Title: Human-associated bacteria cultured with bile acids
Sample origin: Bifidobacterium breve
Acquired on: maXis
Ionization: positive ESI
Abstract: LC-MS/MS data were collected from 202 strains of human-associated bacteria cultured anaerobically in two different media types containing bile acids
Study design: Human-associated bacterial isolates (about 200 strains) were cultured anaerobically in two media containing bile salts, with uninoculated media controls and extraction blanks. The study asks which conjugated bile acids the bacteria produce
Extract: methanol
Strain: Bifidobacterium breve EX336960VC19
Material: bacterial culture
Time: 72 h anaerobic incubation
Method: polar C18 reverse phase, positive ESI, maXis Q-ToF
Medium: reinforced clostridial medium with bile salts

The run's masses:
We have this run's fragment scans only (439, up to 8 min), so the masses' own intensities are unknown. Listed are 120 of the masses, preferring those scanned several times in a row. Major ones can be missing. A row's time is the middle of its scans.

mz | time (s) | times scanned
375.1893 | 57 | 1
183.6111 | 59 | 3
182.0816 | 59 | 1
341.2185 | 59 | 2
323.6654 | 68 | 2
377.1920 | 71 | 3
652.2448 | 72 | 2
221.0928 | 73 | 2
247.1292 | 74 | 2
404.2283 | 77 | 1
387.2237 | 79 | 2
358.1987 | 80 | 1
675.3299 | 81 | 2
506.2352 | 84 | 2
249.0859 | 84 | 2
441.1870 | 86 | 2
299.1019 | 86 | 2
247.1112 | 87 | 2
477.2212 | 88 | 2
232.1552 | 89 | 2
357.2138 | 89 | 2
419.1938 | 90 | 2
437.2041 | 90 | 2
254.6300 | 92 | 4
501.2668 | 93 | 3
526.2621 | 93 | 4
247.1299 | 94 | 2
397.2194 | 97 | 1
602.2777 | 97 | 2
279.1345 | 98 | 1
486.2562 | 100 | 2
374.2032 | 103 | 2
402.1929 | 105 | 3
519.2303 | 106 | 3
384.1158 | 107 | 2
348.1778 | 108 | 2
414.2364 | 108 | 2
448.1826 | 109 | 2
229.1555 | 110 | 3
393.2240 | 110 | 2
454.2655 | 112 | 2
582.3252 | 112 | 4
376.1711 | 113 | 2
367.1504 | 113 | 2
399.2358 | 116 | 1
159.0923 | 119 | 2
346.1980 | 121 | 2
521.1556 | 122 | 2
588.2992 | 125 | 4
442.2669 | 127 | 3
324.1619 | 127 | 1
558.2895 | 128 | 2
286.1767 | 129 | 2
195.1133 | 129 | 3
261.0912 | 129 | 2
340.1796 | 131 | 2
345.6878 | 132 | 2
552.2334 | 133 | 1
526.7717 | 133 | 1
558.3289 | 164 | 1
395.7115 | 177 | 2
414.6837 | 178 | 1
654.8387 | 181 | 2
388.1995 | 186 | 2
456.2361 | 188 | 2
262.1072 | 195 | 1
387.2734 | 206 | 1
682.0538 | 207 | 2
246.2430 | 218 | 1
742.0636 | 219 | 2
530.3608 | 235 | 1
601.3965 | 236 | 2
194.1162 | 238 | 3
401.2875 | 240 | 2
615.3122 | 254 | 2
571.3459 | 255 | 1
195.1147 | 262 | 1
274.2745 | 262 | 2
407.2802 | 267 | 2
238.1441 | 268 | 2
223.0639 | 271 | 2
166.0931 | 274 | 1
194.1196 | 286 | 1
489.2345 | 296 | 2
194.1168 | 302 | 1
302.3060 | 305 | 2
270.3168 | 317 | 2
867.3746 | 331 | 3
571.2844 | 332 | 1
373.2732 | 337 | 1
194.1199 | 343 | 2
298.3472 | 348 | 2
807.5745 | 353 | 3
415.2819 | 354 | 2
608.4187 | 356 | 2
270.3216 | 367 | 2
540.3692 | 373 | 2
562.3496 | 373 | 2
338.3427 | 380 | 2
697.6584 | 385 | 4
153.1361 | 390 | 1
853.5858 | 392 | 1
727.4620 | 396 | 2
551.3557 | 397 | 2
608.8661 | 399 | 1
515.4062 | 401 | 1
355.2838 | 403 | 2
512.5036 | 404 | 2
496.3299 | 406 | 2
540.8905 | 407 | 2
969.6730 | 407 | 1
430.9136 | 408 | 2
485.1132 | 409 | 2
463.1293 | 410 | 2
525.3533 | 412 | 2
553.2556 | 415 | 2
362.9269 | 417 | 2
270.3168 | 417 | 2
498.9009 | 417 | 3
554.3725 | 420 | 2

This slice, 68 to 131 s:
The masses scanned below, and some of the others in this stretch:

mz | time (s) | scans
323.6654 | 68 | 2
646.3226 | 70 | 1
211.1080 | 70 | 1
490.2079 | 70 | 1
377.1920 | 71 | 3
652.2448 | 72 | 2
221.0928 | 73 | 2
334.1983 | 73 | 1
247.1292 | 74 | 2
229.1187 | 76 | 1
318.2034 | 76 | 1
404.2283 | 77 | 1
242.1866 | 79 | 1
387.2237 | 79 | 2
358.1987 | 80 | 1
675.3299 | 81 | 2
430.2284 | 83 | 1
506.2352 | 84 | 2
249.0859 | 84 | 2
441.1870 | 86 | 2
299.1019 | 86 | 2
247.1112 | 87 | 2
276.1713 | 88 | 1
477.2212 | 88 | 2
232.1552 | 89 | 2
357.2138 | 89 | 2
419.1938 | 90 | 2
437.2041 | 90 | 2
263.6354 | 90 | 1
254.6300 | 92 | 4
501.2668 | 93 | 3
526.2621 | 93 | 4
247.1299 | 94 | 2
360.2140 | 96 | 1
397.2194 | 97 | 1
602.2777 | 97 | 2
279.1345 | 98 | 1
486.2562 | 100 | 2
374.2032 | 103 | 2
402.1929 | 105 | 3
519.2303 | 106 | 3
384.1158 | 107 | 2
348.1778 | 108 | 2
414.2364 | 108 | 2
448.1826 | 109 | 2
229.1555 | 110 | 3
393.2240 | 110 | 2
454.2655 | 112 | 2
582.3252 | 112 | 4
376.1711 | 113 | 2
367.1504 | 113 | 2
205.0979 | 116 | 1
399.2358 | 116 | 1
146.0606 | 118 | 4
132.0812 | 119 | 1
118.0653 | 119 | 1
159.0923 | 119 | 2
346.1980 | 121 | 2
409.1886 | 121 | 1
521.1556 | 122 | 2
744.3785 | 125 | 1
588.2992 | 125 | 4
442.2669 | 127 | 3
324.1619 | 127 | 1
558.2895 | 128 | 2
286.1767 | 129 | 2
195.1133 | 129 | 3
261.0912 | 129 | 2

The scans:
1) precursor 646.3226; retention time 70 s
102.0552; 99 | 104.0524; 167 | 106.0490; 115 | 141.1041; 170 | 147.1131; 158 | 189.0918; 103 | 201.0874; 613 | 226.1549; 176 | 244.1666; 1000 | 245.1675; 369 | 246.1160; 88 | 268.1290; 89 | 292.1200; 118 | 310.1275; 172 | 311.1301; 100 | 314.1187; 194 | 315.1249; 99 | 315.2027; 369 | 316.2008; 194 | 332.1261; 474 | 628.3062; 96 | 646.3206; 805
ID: [M+H]+ of C27H47N7O9S; a weak lead is CSCCC(NC(=O)C(C)NC(=O)C(N)CCC(=O)O)C(=O)NC(C)C(=O)N1CCCC1C(=O)NC(CCCCN)C(=O)O or something close to it.
Fragment ions:
  m/z 102.0552 C4H8NO2+
  m/z 104.0524 C4H10NS+
  m/z 106.0490 C3H8NO3+
  m/z 147.1131 C6H15N2O2+
  m/z 226.1549 C11H20N3O2+
  m/z 315.2027 C14H27N4O4+
  m/z 316.2008 C18H26N3O2+
  m/z 646.3206 C27H48N7O9S+ precursor

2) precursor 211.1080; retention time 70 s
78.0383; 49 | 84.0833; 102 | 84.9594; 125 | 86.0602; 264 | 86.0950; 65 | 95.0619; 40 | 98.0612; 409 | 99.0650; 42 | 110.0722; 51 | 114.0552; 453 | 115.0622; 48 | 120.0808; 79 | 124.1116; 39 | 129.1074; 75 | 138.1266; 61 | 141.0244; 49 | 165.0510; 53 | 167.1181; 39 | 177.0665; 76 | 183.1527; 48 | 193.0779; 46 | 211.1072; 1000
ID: Best ion formula, uncertain: C10H15N2O3+. A better scan would help confirm this.

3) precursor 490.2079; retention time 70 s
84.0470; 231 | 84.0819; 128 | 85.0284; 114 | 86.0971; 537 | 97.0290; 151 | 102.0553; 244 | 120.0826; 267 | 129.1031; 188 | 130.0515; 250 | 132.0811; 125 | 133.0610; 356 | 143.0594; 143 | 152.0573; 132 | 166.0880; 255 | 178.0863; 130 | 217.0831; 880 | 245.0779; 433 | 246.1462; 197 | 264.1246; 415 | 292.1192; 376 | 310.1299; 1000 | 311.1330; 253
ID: Fragments with one fitting formula: 143.0594 C9H7N2+, 132.0811 C9H10N+, 129.1031 C6H13N2O+, 102.0553 C4H8NO2+, 97.0290 C5H5O2+, 86.0971 C5H12N+, 85.0284 C4H5O2+. Possible markers: 86.0971 (leucine or isoleucine immonium).

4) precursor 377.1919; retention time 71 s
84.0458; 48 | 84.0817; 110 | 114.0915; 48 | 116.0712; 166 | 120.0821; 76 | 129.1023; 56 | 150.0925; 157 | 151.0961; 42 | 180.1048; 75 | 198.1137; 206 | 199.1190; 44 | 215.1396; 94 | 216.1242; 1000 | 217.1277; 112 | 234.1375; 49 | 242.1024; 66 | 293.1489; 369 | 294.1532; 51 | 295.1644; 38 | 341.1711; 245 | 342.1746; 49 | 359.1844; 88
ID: Likely formula C16H28N2O8 ([M+H]+, ion C16H29N2O8+). Class: Carboxylic acids and derivatives.
Structure candidates for C16H28N2O8 [M+H]+, most likely first:
  CC(C)C(NCC(=O)C(O)C(O)C(O)CO)C(=O)N1CCCC1C(=O)O (in silico) 0.14
  not listed 0.86
Fragment ions:
  m/z 84.0817 C5H10N+
  m/z 114.0915 C6H12NO+
  m/z 116.0712 C5H10NO2+
  m/z 129.1023 C6H13N2O+
  m/z 215.1396 C10H19N2O3+ (C6H10O5 lost)
  m/z 216.1242 C10H18NO4+ (C6H11NO4 lost)
  m/z 242.1024 C11H16NO5+ (C5H13NO3 lost)
  m/z 293.1489 C15H21N2O4+
  m/z 341.1711 C16H25N2O6+ (2 H2O lost)

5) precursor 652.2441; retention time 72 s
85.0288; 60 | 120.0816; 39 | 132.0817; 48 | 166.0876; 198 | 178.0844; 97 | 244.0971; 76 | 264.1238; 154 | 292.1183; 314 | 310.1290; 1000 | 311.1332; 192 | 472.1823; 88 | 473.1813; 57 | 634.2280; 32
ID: Likely formula C27H41NO17 ([M+H]+, ion C27H42NO17+).
Fragment ions:
  m/z 85.0288 C4H5O2+
  m/z 132.0817 C9H10N+
  m/z 244.0971 C14H14NO3+
  m/z 264.1238 C14H18NO4+
  m/z 292.1183 C15H18NO5+
  m/z 310.1290 C15H20NO6+
  m/z 472.1823 C21H30NO11+ (C6H12O6 lost)
  m/z 473.1813 C25H29O9+

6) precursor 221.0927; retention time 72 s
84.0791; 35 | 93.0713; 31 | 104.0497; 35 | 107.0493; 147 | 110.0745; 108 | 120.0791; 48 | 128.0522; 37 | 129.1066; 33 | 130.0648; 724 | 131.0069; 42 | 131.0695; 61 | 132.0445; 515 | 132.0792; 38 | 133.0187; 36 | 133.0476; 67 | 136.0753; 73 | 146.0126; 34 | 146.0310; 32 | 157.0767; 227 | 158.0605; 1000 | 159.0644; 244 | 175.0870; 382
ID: Likely formula C11H12N2O3 ([M+H]+, ion C11H13N2O3+).
Structure candidates for C11H12N2O3 [M+H]+, most likely first:
  Oxindolylalanine, NC(CC1C(=O)Nc2ccccc21)C(=O)O 0.39
  2-amino-3-(3-hydroxyindol-3-yl)propanoic acid, NC(CC1(O)C=Nc2ccccc21)C(=O)O 0.05
  2-(3-amino-2-oxo-3,4-dihydro-1H-quinolin-4-yl)acetic acid, NC1C(=O)Nc2ccccc2C1CC(=O)O 0.04
  NC1CC2(O)C(O)c3ccccc3N2C1=O (in silico) 0.03
  not listed 0.49
Fragment ions:
  m/z 107.0493 C7H7O+ (C4H6N2O2 lost)
  m/z 130.0648 C9H8N+ (C2H5NO3 lost)
  m/z 132.0445 C8H6NO+ (C3H7NO2 lost)
  m/z 136.0753 C8H10NO+ (C3H3NO2 lost)
  m/z 157.0767 C10H9N2+ (CH2O2 + H2O lost)
  m/z 158.0605 C10H8NO+ (CH5NO2 lost)
  m/z 175.0870 C10H11N2O+ (CH2O2 lost)

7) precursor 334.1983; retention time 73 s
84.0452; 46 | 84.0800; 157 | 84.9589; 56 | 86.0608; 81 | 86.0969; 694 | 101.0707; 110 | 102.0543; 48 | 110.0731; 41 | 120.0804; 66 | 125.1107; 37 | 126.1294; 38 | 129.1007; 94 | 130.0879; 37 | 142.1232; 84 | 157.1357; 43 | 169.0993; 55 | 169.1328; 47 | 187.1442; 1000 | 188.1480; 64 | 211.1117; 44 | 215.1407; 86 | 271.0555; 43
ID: Likely formula C14H27N3O6 ([M+H]+, ion C14H28N3O6+).
Structure candidates for C14H27N3O6 [M+H]+, most likely first:
  Leu-Thr-Thr, CC(C)CC(N)C(=O)NC(C(=O)NC(C(=O)O)C(C)O)C(C)O 0.15
  Ile-Thr-Thr, CCC(C)C(N)C(=O)NC(C(=O)NC(C(=O)O)C(C)O)C(C)O 0.09
  not listed 0.76
Fragment ions:
  m/z 84.0452 C4H6NO+
  m/z 84.0800 C5H10N+
  m/z 86.0608 C4H8NO+
  m/z 86.0969 C5H12N+
  m/z 101.0707 C4H9N2O+
  m/z 102.0543 C4H8NO2+
  m/z 120.0804 C8H10N+
  m/z 142.1232 C8H16NO+ (C6H12N2O5 lost)
  m/z 169.1328 C9H17N2O+ (C5H11NO5 lost)
  m/z 187.1442 C9H19N2O2+ (C5H9NO4 lost)

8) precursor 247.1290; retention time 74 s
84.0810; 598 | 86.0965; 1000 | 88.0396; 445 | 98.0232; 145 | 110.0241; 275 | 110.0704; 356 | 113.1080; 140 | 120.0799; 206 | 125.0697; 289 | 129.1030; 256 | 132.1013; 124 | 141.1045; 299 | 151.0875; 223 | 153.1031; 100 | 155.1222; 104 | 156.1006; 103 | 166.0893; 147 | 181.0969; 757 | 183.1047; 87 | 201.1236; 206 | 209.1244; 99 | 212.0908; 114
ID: [M+H]+ of C10H18N2O5; probably aspartylleucine, CC(C)CC(NC(=O)C(N)CC(=O)O)C(=O)O or a near isomer.
Structure candidates for C10H18N2O5 [M+H]+, most likely first:
  aspartylleucine, CC(C)CC(NC(=O)C(N)CC(=O)O)C(=O)O 0.36
  Asp-Ile, CCC(C)C(NC(=O)C(N)CC(=O)O)C(=O)O 0.04
  not listed 0.60
Fragment ions:
  m/z 84.0810 C5H10N+ (C5H9NO5 lost)
  m/z 86.0965 C5H12N+ (C5H7NO5 lost)
  m/z 88.0396 C3H6NO2+ (C7H13NO3 lost)
  m/z 98.0232 C4H4NO2+ (C6H15NO3 lost)
  m/z 110.0241 C5H4NO2+
  m/z 113.1080 C6H13N2+ (C4H6O5 lost)
  m/z 120.0799 C8H10N+
  m/z 129.1030 C6H13N2O+ (C4H6O4 lost)
  m/z 132.1013 C6H14NO2+ (C4H5NO3 lost)
  m/z 151.0875 C8H11N2O+
  m/z 153.1031 C8H13N2O+ (C2H6O4 lost)
  m/z 181.0969 C9H13N2O2+
  m/z 201.1236 C9H17N2O3+ (CH2O2 lost)
  m/z 212.0908 C10H14NO4+ (H2O + NH3 lost)

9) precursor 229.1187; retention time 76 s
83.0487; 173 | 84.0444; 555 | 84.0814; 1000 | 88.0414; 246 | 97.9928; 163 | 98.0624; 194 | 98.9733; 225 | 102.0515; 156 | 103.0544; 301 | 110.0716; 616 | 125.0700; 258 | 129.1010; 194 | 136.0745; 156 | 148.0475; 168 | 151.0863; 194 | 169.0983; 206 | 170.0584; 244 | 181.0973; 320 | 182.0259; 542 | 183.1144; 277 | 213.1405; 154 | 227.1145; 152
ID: Best ion formula, uncertain: C10H17N2O4+.

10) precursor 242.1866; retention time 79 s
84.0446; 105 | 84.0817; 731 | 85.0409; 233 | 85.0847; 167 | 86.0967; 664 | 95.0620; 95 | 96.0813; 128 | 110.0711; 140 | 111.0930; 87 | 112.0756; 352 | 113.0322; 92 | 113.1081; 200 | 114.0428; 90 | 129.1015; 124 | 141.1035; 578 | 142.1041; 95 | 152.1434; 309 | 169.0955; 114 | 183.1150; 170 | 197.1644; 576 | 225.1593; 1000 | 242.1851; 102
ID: Likely formula C12H23N3O2 ([M+H]+, ion C12H24N3O2+).
Structure candidates for C12H23N3O2 [M+H]+, most likely first:
  3-(4-aminobutyl)-6-(2-methylpropyl)piperazine-2,5-dione, CC(C)CC1NC(=O)C(CCCCN)NC1=O 0.34
  3-(4-aminobutyl)-6-[(2S)-butan-2-yl]piperazine-2,5-dione, CCC(C)C1NC(=O)C(CCCCN)NC1=O (in silico) 0.12
  not listed 0.54
Fragment ions:
  m/z 84.0446 C4H6NO+ (C8H18N2O lost)
  m/z 84.0817 C5H10N+ (C7H14N2O2 lost)
  m/z 86.0967 C5H12N+ (C7H12N2O2 lost)
  m/z 96.0813 C6H10N+ (C6H14N2O2 lost)
  m/z 110.0711 C5H8N3+ (C7H16O2 lost)
  m/z 112.0756 C6H10NO+ (C6H14N2O lost)
  m/z 113.1081 C6H13N2+ (C6H11NO2 lost)
  m/z 129.1015 C6H13N2O+ (C6H11NO lost)
  m/z 152.1434 C10H18N+ (C2H6N2O2 lost)
  m/z 197.1644 C11H21N2O+ (CH3NO lost)
  m/z 225.1593 C12H21N2O2+ (NH3 lost)
  m/z 242.1851 C12H24N3O2+ precursor

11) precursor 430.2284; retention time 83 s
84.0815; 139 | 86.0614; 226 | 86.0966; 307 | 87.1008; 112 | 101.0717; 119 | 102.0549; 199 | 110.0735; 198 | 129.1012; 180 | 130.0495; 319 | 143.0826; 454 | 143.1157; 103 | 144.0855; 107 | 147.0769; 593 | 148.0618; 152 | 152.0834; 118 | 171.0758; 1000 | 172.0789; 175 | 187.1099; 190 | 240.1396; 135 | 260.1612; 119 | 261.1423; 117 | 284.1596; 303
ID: Likely formula C18H31N5O7 ([M+H]+, ion C18H32N5O7+).
Fragment ions:
  m/z 84.0815 C5H10N+
  m/z 86.0966 C5H12N+
  m/z 101.0717 C4H9N2O+
  m/z 102.0549 C4H8NO2+
  m/z 130.0495 C5H8NO3+
  m/z 147.0769 C5H11N2O3+
  m/z 148.0618 C6H6N5+
  m/z 152.0834 C9H12O2+•
  m/z 171.0758 C7H11N2O3+
  m/z 187.1099 C11H13N3+•
  m/z 240.1396 C16H18NO+
  m/z 260.1612 C11H22N3O4+ (C7H10N2O3 lost)
  m/z 284.1596 C13H22N3O4+ (C5H10N2O3 lost)

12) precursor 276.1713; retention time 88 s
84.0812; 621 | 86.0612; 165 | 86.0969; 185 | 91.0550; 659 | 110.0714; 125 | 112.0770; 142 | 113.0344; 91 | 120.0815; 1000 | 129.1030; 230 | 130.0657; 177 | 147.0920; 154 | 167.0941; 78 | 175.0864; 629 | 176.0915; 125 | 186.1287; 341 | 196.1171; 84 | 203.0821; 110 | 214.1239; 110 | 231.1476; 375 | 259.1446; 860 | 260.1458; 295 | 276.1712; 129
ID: Ion formula C15H22N3O2+; adduct and structure open.
Structure candidates for C15H21N3O2 [M+H]+, most likely first:
  3-(4-aminobutyl)-6-benzylpiperazine-2,5-dione, NCCCCC1NC(=O)C(Cc2ccccc2)NC1=O 0.41
  not listed 0.59
Fragment ions:
  m/z 84.0812 C5H10N+ (C10H12N2O2 lost)
  m/z 86.0969 C5H12N+ (C10H10N2O2 lost)
  m/z 91.0550 C7H7+ (C8H15N3O2 lost)
  m/z 110.0714 C5H8N3+ (C10H14O2 lost)
  m/z 113.0344 C4H5N2O2+ (C11H17N lost)
  m/z 120.0815 C8H10N+ (C7H12N2O2 lost)
  m/z 129.1030 C6H13N2O+ (C9H9NO lost)
  m/z 130.0657 C9H8N+ (C6H14N2O2 lost)
  m/z 147.0920 C9H11N2+ (C6H11NO2 lost)
  m/z 175.0864 C10H11N2O+ (C5H11NO lost)
  m/z 186.1287 C13H16N+ (C2H6N2O2 lost)
  m/z 203.0821 C11H11N2O2+ (C4H11N lost)
  m/z 259.1446 C15H19N2O2+ (NH3 lost)
  m/z 276.1712 C15H22N3O2+ precursor

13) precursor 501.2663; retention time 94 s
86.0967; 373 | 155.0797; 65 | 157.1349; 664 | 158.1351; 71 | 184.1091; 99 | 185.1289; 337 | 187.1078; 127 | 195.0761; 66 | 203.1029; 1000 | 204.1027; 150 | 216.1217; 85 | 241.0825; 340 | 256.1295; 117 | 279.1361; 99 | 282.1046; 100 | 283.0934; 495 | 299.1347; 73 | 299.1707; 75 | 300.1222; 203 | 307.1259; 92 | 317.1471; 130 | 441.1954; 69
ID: Likely formula C21H36N6O8 ([M+H]+, ion C21H37N6O8+).
Structure candidates for C21H36N6O8 [M+H]+, most likely first:
  CC(C)CC(NC(=O)C(C)N)C(=O)NC(CC(N)=O)C(=O)N1CCCC1C(=O)NC(CO)C(=O)O (in silico) 0.07
  CCC(C)C(NC(=O)C(C)N)C(=O)NC(CC(N)=O)C(=O)N1CCCC1C(=O)NC(CO)C(=O)O (in silico) 0.04
  not listed 0.89
Fragment ions:
  m/z 86.0967 C5H12N+
  m/z 185.1289 C9H17N2O2+
  m/z 187.1078 C8H15N2O3+
  m/z 195.0761 C9H11N2O3+
  m/z 204.1027 C12H14NO2+
  m/z 256.1295 C11H18N3O4+
  m/z 282.1046 C7H16N5O7+
  m/z 283.0934 C12H15N2O6+
  m/z 299.1347 C12H19N4O5+
  m/z 307.1259 C10H19N4O7+ (C11H18N2O lost)
  m/z 441.1954 C19H29N4O8+ (C2H8N2 lost)

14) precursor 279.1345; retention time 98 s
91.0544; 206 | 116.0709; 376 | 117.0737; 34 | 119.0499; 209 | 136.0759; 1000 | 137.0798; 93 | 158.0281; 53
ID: Formula C14H18N2O4, ion [M+H]+. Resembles tyrosyl-proline (NC(Cc1ccc(O)cc1)C(=O)N1CCCC1C(=O)O) but not peak for peak; possibly an isomer.
Fragment ions:
  m/z 91.0544 C7H7+ (C7H12N2O4 lost)
  m/z 116.0709 C5H10NO2+ (C9H9NO2 lost)
  m/z 119.0499 C8H7O+ (C6H12N2O3 lost)
  m/z 136.0759 C8H10NO+ (C6H9NO3 lost)

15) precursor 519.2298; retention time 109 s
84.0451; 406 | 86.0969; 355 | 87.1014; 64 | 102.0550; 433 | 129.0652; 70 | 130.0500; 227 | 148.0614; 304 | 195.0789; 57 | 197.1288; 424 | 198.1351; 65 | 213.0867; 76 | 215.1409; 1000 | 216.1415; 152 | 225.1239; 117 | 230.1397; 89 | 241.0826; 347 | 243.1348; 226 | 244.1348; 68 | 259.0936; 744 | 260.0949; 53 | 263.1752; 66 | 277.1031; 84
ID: Ion formula C21H35N4O11+; adduct and structure open.
Fragment ions:
  m/z 84.0451 C4H6NO+
  m/z 86.0969 C5H12N+
  m/z 102.0550 C4H8NO2+
  m/z 129.0652 C5H9N2O2+
  m/z 130.0500 C5H8NO3+
  m/z 148.0614 C5H10NO4+
  m/z 197.1288 C10H17N2O2+
  m/z 213.0867 C9H13N2O4+
  m/z 215.1409 C13H17N3+•
  m/z 225.1239 C11H17N2O3+
  m/z 230.1397 C11H20NO4+
  m/z 241.0826 C10H13N2O5+
  m/z 243.1348 C11H19N2O4+
  m/z 259.0936 C10H15N2O6+
  m/z 263.1752 C15H23N2O2+
  m/z 277.1031 C10H17N2O7+

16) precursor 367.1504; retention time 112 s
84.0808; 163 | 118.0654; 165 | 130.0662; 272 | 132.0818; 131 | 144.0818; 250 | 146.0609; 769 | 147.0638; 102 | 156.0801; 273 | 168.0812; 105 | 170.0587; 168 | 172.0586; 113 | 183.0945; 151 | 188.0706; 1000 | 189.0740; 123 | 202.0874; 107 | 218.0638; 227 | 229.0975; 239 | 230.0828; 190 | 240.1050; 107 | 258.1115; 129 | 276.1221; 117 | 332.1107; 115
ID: C17H22N2O7, [M+H]+: 1-beta-D-Glucopyranosyl-L-tryptophan or an isomer (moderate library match). NC(Cc1cn(C2OC(CO)C(O)C(O)C2O)c2ccccc12)C(=O)O.
Fragment ions:
  m/z 118.0654 C8H8N+
  m/z 146.0609 C9H8NO+
  m/z 156.0801 C11H10N+
  m/z 168.0812 C12H10N+ (C5H13NO7 lost)
  m/z 188.0706 C11H10NO2+ (C6H13NO5 lost)
  m/z 202.0874 C12H12NO2+ (C5H11NO5 lost)
  m/z 229.0975 C13H13N2O2+ (C4H10O5 lost)
  m/z 230.0828 C16H10N2+•
  m/z 258.1115 C15H16NO3+ (C2H7NO4 lost)
  m/z 276.1221 C15H18NO4+ (C2H5NO3 lost)

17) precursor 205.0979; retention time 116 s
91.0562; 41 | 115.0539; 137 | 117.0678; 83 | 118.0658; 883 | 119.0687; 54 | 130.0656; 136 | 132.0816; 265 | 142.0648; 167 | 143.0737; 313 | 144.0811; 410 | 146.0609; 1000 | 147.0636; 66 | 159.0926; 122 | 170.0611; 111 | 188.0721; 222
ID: Tryptophan, C11H12N2O2, [M+H]+, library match (level 2). SMILES c12ccccc1c(CC(N)C(=O)O)c[nH]2.
Fragment ions:
  m/z 115.0539 C9H7+ (C2H6N2O2 lost)
  m/z 118.0658 C8H8N+ (piece *c1c[nH]c2ccccc12)
  m/z 130.0656 C9H8N+ indolylmethyl (quinolinium)
  m/z 132.0816 C9H10N+ (piece *Cc1c[nH]c2ccccc12)
  m/z 142.0648 C10H8N+ (CH5NO2 lost)
  m/z 143.0737 C10H9N+•
  m/z 144.0811 C10H10N+ (CH3NO2 lost)
  m/z 146.0609 C9H8NO+ (C2H5NO lost)
  m/z 159.0926 C10H11N2+ tryptophan immonium

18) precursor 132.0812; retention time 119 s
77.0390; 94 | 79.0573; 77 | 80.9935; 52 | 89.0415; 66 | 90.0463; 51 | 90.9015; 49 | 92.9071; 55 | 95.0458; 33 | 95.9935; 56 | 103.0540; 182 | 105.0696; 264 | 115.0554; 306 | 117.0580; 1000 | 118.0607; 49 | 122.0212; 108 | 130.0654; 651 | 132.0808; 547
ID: Ion formula C9H10N+; adduct and structure open. May be an in-source fragment.
Fragment ions:
  m/z 77.0390 C6H5+ (C3H5N lost)
  m/z 103.0540 C8H7+ (CH3N lost)
  m/z 105.0696 C8H9+ (HCN lost)
  m/z 117.0580 C8H7N+•
  m/z 132.0808 C9H10N+ precursor

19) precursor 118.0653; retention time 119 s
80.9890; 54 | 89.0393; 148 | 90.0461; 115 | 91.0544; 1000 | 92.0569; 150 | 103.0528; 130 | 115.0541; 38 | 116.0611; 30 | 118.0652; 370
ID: Ion formula C8H8N+; adduct and structure open.
Fragment ions:
  m/z 89.0393 C7H5+ (CH3N lost)
  m/z 90.0461 C7H6+•
  m/z 91.0544 C7H7+ (HCN lost)

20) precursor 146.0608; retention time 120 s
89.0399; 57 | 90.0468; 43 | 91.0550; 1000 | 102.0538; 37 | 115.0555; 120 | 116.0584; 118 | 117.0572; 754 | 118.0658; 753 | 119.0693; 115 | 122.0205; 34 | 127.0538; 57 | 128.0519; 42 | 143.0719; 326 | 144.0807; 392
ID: Ion formula C9H8NO+; adduct and structure open.
Fragment ions:
  m/z 91.0550 C7H7+ (C2HNO lost)
  m/z 117.0572 C8H7N+•
  m/z 118.0658 C8H8N+ (CO lost)

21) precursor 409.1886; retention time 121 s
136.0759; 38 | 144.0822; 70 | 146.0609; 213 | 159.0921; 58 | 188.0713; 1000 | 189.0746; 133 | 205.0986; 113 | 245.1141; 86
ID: Ion formula C22H25N4O4+; adduct and structure open. Class: Indoles and derivatives.
Fragment ions:
  m/z 146.0609 C9H8NO+
  m/z 159.0921 C10H11N2+
  m/z 188.0713 C11H10NO2+

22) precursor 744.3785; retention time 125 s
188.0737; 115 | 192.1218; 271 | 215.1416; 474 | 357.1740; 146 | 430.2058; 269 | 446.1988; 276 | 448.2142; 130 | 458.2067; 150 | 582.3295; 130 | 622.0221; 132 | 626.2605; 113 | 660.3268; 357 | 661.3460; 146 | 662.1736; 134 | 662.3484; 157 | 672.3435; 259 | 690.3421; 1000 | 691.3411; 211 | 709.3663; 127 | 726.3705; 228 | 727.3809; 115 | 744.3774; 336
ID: Best formula C36H48F3N9O5 as [M+H]+; not identified further.
Fragment ions:
  m/z 626.2605 C32H35F3N5O5+ (C4H14N4 lost)
  m/z 672.3435 C32H44F2N9O5+ (C4H5F lost)
  m/z 726.3705 C36H47F3N9O4+ (H2O lost)
  m/z 727.3809 C36H48F3N9O4+•

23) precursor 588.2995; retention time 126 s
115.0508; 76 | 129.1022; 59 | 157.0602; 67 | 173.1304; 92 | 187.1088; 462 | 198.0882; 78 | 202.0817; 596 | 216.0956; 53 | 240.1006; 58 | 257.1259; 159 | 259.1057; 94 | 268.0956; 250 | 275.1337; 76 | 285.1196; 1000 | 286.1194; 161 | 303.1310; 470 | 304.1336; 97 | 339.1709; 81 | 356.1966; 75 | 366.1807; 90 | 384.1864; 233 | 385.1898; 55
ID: Likely formula C24H41N7O10 ([M+H]+, ion C24H42N7O10+).
Fragment ions:
  m/z 115.0508 C4H7N2O2+
  m/z 129.1022 C6H13N2O+
  m/z 157.0602 C6H9N2O3+
  m/z 187.1088 C8H15N2O3+
  m/z 198.0882 C8H12N3O3+
  m/z 202.0817 C7H12N3O4+
  m/z 286.1194 C15H16N3O3+
  m/z 366.1807 C21H24N3O3+

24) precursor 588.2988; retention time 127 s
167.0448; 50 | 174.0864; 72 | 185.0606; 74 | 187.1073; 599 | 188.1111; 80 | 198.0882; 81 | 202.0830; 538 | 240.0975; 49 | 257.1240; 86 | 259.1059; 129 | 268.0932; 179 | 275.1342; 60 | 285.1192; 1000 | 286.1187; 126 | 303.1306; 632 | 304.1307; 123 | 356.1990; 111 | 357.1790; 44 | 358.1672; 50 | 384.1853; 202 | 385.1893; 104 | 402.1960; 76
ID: Likely formula C24H41N7O10 ([M+H]+, ion C24H42N7O10+). Class: Carboxylic acids and derivatives.
Fragment ions:
  m/z 167.0448 C7H7N2O3+
  m/z 174.0864 C6H12N3O3+
  m/z 185.0606 C12H9O2+
  m/z 187.1073 C8H15N2O3+
  m/z 198.0882 C8H12N3O3+
  m/z 240.0975 C10H14N3O4+
  m/z 275.1342 C10H19N4O5+
  m/z 286.1187 C15H16N3O3+
  m/z 303.1306 C11H19N4O6+
  m/z 358.1672 C9H24N7O8+

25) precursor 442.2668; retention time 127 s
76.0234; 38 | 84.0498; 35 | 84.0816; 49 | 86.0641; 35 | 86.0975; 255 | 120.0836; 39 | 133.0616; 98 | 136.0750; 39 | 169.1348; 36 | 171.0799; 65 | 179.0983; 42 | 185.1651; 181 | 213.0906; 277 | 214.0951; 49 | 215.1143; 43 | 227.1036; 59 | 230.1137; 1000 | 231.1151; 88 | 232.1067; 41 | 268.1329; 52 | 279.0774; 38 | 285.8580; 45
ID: Likely formula C20H35N5O6 ([M+H]+, ion C20H36N5O6+).
Structure candidates for C20H35N5O6 [M+H]+, most likely first:
  CC(C)CC(N)C(=O)NC(C(=O)N1CCCC1C(=O)NC(CC(N)=O)C(=O)O)C(C)C (in silico) 0.09
  CCC(C)C(N)C(=O)NC(C(=O)N1CCCC1C(=O)NC(CC(N)=O)C(=O)O)C(C)C (in silico) 0.06
  not listed 0.85
Fragment ions:
  m/z 84.0816 C5H10N+
  m/z 133.0616 C4H9N2O3+
  m/z 171.0799 C12H11O+
  m/z 185.1651 C10H21N2O+
  m/z 213.0906 C14H13O2+
  m/z 215.1143 C8H15N4O3+
  m/z 227.1036 C10H15N2O4+
  m/z 230.1137 C9H16N3O4+
  m/z 232.1067 C12H14N3O2+
  m/z 268.1329 C17H18NO2+

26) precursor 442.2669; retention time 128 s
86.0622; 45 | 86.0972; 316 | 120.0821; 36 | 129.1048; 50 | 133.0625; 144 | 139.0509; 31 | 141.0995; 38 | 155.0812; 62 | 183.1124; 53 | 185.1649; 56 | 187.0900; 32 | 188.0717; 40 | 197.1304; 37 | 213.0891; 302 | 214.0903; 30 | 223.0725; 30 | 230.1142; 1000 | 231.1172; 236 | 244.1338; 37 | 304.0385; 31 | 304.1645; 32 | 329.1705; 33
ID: Likely formula C20H35N5O6 ([M+H]+, ion C20H36N5O6+).
Structure candidates for C20H35N5O6 [M+H]+, most likely first:
  CC(C)CC(N)C(=O)NC(C(=O)N1CCCC1C(=O)NC(CC(N)=O)C(=O)O)C(C)C (in silico) 0.09
  CCC(C)C(N)C(=O)NC(C(=O)N1CCCC1C(=O)NC(CC(N)=O)C(=O)O)C(C)C (in silico) 0.06
  not listed 0.85
Fragment ions:
  m/z 86.0972 C5H12N+
  m/z 133.0625 C7H7N3+•
  m/z 155.0812 C7H11N2O2+
  m/z 183.1124 C9H15N2O2+
  m/z 185.1649 C10H21N2O+
  m/z 213.0891 C12H11N3O+•
  m/z 230.1142 C9H16N3O4+

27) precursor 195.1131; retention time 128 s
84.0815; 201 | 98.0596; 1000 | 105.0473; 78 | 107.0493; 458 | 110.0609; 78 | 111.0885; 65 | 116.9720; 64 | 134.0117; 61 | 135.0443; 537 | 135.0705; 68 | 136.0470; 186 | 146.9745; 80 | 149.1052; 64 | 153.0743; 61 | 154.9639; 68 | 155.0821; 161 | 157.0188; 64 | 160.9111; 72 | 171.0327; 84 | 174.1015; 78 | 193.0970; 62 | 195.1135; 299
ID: Ion formula C10H15N2O2+; adduct and structure open.
Fragment ions:
  m/z 84.0815 C5H10N+ (C5H5NO2 lost)
  m/z 98.0596 C5H8NO+ (C5H7NO lost)
  m/z 107.0493 C7H7O+ (C3H8N2O lost)
  m/z 110.0609 C6H8NO+ (C4H7NO lost)
  m/z 135.0443 C8H7O2+ (C2H8N2 lost)
  m/z 155.0821 C7H11N2O2+ (C3H4 lost)
  m/z 195.1135 C10H15N2O2+ precursor

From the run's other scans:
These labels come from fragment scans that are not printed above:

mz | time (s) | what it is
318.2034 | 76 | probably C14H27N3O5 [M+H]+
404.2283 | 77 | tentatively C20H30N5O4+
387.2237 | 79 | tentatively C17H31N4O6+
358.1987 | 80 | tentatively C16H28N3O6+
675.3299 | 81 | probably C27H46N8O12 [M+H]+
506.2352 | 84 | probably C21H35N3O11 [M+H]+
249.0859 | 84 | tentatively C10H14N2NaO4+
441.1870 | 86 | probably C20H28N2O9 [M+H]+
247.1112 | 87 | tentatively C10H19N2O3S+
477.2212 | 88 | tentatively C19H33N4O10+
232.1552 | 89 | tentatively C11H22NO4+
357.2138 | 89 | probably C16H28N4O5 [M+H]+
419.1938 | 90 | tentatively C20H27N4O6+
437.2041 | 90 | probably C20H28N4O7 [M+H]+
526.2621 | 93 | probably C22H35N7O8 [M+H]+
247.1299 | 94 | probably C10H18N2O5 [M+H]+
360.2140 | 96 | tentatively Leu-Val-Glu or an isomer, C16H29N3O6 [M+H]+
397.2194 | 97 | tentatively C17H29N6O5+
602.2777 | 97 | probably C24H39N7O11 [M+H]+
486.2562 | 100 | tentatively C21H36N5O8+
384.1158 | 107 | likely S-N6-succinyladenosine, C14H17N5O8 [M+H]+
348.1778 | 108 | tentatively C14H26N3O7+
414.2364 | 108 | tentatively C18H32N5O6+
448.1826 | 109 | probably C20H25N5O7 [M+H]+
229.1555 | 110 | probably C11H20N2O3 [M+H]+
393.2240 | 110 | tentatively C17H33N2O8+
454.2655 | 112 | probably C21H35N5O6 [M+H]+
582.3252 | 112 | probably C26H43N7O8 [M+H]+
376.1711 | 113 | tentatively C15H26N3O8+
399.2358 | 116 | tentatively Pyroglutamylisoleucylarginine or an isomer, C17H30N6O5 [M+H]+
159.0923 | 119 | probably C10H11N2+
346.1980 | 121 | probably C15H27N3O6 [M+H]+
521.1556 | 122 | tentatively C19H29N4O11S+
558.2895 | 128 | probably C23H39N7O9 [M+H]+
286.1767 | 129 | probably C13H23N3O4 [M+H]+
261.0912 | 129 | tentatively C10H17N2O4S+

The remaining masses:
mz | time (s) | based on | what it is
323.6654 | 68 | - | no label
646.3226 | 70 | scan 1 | tentatively CSCCC(NC(=O)C(C)NC(=O)C(N)CCC(=O)O)C(=O)NC(C)C(=O)N1CCCC1C(=O)NC(CCCCN)C(=O)O or an isomer, C27H47N7O9S [M+H]+
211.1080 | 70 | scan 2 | tentatively C10H15N2O3+
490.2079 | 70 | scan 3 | no label
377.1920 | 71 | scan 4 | probably C16H28N2O8 [M+H]+
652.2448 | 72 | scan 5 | probably C27H41NO17 [M+H]+
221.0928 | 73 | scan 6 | probably C11H12N2O3 [M+H]+
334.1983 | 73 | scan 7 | probably C14H27N3O6 [M+H]+
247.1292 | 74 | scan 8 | likely aspartylleucine or an isomer, C10H18N2O5 [M+H]+
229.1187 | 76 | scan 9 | tentatively C10H17N2O4+
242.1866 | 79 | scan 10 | probably C12H23N3O2 [M+H]+
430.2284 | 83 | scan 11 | probably C18H31N5O7 [M+H]+
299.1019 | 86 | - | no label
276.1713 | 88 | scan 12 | C15H22N3O2+
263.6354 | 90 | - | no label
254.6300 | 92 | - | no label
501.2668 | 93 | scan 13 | probably C21H36N6O8 [M+H]+
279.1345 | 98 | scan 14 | tentatively tyrosyl-proline or an isomer, C14H18N2O4 [M+H]+
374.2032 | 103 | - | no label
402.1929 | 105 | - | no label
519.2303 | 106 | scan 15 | C21H35N4O11+
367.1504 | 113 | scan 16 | tentatively 1-beta-D-Glucopyranosyl-L-tryptophan or an isomer, C17H22N2O7 [M+H]+
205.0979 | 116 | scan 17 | putatively Tryptophan, C11H12N2O2 [M+H]+
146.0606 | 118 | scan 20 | C9H8NO+
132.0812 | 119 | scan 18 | C9H10N+
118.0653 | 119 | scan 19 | C8H8N+
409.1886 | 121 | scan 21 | C22H25N4O4+
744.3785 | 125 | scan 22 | probably C36H48F3N9O5 [M+H]+
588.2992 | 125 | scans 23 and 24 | probably C24H41N7O10 [M+H]+
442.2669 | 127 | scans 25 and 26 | probably C20H35N5O6 [M+H]+
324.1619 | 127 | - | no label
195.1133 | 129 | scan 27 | C10H15N2O2+